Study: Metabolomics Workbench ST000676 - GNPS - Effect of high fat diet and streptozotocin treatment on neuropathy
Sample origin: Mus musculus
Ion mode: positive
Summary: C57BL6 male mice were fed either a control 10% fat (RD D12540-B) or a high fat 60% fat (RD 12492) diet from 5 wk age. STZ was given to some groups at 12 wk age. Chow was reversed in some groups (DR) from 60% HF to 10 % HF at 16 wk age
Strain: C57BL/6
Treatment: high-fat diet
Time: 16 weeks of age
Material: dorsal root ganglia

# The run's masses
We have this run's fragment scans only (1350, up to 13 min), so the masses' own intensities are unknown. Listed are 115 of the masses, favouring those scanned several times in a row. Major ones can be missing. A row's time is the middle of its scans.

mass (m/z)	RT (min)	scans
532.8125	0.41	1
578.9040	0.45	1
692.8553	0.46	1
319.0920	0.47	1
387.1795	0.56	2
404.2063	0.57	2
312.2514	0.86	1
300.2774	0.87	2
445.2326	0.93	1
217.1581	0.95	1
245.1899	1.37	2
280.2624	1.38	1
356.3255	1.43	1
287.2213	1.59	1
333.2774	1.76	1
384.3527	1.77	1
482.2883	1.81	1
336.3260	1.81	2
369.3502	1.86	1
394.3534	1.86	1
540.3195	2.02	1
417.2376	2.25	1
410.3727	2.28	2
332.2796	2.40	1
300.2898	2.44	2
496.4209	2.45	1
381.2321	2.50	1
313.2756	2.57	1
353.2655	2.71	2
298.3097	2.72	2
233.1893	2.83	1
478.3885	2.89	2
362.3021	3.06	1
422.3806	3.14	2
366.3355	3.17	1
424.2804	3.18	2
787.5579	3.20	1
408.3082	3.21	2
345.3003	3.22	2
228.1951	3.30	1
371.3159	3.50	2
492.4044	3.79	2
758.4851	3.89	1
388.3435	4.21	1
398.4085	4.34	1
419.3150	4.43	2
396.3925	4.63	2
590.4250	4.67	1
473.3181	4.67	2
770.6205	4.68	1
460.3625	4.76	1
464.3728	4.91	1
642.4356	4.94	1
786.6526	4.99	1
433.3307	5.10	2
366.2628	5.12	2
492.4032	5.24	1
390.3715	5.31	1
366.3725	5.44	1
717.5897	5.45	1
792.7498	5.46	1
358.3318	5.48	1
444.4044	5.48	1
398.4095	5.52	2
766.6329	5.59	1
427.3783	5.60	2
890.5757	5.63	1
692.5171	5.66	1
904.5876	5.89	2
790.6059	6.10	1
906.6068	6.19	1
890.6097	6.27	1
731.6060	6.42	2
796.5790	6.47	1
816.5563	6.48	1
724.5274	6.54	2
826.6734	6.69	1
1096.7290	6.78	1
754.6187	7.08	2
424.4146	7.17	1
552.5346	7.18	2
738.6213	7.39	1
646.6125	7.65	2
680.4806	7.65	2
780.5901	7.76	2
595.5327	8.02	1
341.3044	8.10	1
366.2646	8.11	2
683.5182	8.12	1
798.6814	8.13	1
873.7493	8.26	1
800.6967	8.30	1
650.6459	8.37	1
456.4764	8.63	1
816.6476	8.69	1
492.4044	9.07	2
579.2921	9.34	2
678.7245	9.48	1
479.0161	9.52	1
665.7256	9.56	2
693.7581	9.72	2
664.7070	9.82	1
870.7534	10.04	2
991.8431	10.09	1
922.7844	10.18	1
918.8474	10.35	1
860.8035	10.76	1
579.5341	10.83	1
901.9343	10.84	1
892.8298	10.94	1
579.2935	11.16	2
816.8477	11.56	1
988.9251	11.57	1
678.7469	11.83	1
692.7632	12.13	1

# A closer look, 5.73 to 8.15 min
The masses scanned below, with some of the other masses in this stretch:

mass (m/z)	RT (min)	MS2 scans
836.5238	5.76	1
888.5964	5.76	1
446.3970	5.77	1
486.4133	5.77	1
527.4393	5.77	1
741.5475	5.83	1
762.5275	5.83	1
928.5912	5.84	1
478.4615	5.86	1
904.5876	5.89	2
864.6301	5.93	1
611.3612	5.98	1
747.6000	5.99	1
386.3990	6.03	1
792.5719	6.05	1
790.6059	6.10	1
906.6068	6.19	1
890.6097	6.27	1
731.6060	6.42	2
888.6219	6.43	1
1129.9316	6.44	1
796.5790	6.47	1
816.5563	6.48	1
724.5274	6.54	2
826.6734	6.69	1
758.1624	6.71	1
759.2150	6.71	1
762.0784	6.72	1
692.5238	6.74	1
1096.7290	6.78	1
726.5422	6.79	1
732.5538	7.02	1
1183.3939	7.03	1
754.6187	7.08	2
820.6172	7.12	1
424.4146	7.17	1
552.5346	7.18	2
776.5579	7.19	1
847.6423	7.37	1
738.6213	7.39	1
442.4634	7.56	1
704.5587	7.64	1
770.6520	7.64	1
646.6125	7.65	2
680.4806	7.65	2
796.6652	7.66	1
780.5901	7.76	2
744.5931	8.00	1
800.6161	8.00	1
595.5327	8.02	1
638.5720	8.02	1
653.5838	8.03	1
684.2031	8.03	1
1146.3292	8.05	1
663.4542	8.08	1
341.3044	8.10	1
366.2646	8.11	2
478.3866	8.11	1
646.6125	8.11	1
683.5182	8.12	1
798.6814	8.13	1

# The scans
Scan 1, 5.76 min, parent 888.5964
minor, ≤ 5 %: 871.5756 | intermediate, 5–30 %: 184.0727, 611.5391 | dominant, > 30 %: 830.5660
Ion C47H87NO12P+, likely [M+NH4]+ of C47H83O12P; structure open. A better scan would help confirm this. Estimated probability 0.76.
Peak assignments:
- 184.0727: C5H15NO4P+
- 611.5391: C41H71O3+
- 830.5660: C45H83O11P+•

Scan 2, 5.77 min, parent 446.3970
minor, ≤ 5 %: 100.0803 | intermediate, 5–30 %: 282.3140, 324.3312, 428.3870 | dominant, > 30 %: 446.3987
Ion formula C29H52NO2+; adduct and structure open. Estimated probability 0.99.
Peak assignments:
- 282.3140: C19H40N+
- 428.3870: C29H50NO+ (loss of H2O)
- 446.3987: precursor

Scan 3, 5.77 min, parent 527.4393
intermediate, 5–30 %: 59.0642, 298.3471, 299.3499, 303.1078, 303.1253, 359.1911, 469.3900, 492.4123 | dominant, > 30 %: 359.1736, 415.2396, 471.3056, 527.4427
Tentative composition C30H59N2O5+. This ion alone may not settle the call.

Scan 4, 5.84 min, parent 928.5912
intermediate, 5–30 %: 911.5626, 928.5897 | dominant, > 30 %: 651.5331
A weak lead: PI 40:6, C49H83O13P, [M+NH4]+. Estimated probability 0.58.
Peak assignments:
- 911.5626: C49H84O13P+ (loss of NH3)
- 928.5897: precursor

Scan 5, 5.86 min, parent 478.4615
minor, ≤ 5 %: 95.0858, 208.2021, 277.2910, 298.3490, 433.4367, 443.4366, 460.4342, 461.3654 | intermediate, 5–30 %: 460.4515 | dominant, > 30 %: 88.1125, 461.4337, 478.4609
Neutral losses: NH3 to 461.4337, H2O to 460.4515. Formula candidates: C31H60NO2+, score 0.96. If C31H60NO2+: peaks explained: 461.4337 C31H57O2+, 460.4515 C31H58NO+, 95.0858 C7H11+, 88.1125 C5H14N+.

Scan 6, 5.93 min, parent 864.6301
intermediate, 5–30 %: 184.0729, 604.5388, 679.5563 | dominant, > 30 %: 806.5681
Tentative composition C46H88NO13+. What was isolated is the M+2 isotope of that ion.

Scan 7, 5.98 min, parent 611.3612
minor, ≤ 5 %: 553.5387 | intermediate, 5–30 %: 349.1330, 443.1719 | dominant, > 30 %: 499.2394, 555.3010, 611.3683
Unassigned.

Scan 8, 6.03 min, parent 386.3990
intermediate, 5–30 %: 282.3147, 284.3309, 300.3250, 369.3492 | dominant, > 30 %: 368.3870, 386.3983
Ion formula C24H52NO2+; adduct and structure open. Estimated probability 0.99.
Peak assignments:
- 282.3147: C19H40N+
- 284.3309: C19H42N+
- 300.3250: C19H42NO+ (loss of C5H10O)
- 368.3870: C24H50NO+ (loss of H2O)
- 386.3983: precursor

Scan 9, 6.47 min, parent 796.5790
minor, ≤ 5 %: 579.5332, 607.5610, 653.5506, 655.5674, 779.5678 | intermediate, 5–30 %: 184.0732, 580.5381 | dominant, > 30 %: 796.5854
Tentative composition C45H83NO8P+. Estimated probability 0.65.
Peak assignments:
- 184.0732: C5H15NO4P+
- 579.5332: C37H71O4+
- 653.5506: C43H73O4+
- 655.5674: C43H75O4+
- 796.5854: precursor

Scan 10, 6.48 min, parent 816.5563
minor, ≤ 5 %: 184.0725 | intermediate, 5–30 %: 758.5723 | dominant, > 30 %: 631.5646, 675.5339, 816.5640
The ion is best explained as C47H79NO8P+.
Peak assignments:
- 184.0725: C5H15NO4P+
- 631.5646: C41H75O4+
- 675.5339: C45H71O4+

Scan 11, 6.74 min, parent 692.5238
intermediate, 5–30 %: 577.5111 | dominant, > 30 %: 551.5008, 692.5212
Ion formula C37H75NO8P+; adduct and structure open. Estimated probability 1.00. Likely class: Glycerophospholipids.
Peak assignments:
- 551.5008: C35H67O4+
- 692.5212: precursor

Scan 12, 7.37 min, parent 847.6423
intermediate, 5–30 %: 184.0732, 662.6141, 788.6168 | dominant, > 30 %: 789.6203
Tentative composition C50H89NO7P+. What was isolated is the M+1 isotope of that ion.

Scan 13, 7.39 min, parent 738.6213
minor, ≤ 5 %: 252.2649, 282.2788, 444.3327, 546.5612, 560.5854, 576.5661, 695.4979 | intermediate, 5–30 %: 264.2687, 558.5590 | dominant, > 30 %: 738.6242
Probably HexCer 38:1;O2, C44H85NO8, as [M+H-H2O]+. Estimated probability 0.80.
Peak assignments:
- 264.2687: C18H34N+
- 282.2788: C18H36NO+
- 444.3327: C24H46NO6+
- 546.5612: C37H72NO+
- 558.5590: C38H72NO+
- 738.6242: precursor

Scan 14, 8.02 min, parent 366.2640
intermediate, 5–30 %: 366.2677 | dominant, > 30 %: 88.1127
Tentative composition C21H36NO4+. Estimated probability 0.85.
Peak assignments:
- 88.1127: C5H14N+

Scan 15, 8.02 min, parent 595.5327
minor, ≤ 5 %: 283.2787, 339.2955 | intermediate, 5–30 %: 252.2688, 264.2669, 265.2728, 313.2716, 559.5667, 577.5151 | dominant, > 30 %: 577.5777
Tentative composition C37H71O5+. Much of the strong signal is not assigned to this ion.

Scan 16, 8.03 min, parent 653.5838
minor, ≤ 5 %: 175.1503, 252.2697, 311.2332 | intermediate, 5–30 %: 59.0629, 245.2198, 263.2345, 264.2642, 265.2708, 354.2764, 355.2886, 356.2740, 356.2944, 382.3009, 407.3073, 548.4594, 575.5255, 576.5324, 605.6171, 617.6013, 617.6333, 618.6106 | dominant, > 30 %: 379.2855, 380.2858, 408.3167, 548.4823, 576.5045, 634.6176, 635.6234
Tentative composition C39H77N2O5+. This ion alone may not settle the call.

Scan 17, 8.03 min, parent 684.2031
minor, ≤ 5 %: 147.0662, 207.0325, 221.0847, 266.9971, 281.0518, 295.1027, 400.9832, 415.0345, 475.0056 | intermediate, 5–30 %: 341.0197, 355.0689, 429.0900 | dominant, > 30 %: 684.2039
Reads as siloxane background ion. Estimated probability 0.95.

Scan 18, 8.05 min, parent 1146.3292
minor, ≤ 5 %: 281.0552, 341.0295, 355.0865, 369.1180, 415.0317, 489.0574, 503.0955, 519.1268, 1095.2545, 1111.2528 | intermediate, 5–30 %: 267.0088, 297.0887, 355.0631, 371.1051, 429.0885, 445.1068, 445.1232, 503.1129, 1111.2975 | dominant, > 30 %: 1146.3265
Reads as siloxane background ion. A better scan would help confirm this. Estimated probability 0.93.

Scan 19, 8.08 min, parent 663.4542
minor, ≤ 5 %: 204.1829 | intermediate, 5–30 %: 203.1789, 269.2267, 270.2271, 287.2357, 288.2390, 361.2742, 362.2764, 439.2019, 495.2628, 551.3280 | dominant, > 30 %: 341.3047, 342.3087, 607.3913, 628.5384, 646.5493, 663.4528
Tentative composition C42H64O4P+.

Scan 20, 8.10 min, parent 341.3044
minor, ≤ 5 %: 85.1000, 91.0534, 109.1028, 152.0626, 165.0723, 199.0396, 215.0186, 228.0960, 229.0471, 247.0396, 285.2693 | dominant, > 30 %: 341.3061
Ion formula C21H41O3+; adduct and structure open. A better scan would help confirm this.

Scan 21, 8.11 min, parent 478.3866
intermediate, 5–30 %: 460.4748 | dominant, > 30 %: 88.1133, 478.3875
Tentative composition C29H52NO4+. A better scan would help confirm this.

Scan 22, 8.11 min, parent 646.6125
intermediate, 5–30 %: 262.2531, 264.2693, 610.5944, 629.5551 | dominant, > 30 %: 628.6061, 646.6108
Ion formula C40H81NNaO3+; adduct and structure open. This ion alone may not settle the call.

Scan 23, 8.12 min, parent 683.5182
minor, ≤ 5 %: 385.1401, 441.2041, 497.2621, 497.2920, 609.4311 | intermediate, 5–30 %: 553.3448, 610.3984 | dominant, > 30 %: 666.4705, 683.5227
Tentative composition C41H72NaO6+. This ion alone may not settle the call.

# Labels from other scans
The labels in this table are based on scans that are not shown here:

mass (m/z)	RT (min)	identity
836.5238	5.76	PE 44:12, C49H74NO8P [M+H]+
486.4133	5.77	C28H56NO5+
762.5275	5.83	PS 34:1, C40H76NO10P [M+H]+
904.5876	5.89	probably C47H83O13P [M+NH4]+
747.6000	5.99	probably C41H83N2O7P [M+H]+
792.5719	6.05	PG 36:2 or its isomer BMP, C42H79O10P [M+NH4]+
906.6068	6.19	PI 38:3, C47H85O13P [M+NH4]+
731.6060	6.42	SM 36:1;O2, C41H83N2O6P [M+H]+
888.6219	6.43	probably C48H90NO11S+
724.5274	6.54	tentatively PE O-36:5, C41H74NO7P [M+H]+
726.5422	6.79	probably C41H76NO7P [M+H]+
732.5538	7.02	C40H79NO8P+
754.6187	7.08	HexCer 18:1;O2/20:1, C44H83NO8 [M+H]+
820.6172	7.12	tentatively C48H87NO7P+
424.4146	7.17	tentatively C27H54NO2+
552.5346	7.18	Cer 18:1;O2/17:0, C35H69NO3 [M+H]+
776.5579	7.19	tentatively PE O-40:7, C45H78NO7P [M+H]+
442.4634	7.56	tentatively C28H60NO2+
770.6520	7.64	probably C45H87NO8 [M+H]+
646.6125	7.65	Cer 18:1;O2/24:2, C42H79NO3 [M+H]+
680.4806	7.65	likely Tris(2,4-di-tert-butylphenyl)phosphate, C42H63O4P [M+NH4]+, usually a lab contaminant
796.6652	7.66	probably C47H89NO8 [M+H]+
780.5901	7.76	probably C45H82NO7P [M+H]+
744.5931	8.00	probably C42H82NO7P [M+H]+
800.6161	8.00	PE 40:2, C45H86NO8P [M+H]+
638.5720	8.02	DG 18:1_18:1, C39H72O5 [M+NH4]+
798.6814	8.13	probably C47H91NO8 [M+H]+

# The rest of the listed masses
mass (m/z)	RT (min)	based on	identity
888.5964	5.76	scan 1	probably C47H83O12P [M+NH4]+
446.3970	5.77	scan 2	C29H52NO2+
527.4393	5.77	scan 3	tentatively C30H59N2O5+
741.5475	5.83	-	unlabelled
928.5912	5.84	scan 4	tentatively PI 40:6, C49H83O13P [M+NH4]+
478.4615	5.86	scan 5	unlabelled
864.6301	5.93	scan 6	perhaps an isotope peak of C46H88NO13+
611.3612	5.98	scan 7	unlabelled
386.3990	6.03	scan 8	C24H52NO2+
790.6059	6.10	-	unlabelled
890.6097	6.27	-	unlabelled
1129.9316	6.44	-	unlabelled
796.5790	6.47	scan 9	tentatively C45H83NO8P+
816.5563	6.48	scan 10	C47H79NO8P+
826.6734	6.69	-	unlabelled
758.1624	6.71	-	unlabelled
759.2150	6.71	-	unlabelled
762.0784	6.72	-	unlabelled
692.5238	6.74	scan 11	C37H75NO8P+
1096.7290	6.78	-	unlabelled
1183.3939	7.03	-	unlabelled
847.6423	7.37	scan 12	perhaps an isotope peak of C50H89NO7P+
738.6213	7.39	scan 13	likely HexCer 38:1;O2, C44H85NO8 [M+H-H2O]+
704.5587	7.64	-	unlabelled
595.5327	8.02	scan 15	tentatively C37H71O5+ (the spectrum may be mixed)
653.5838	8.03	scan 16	tentatively C39H77N2O5+
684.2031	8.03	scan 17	probably a siloxane background ion
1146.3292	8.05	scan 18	probably a siloxane background ion
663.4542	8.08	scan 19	tentatively C42H64O4P+
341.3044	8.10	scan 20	probably C21H41O3+
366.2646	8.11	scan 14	tentatively C21H36NO4+
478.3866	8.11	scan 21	tentatively C29H52NO4+
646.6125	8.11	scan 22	probably C40H81NNaO3+
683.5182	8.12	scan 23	tentatively C41H72NaO6+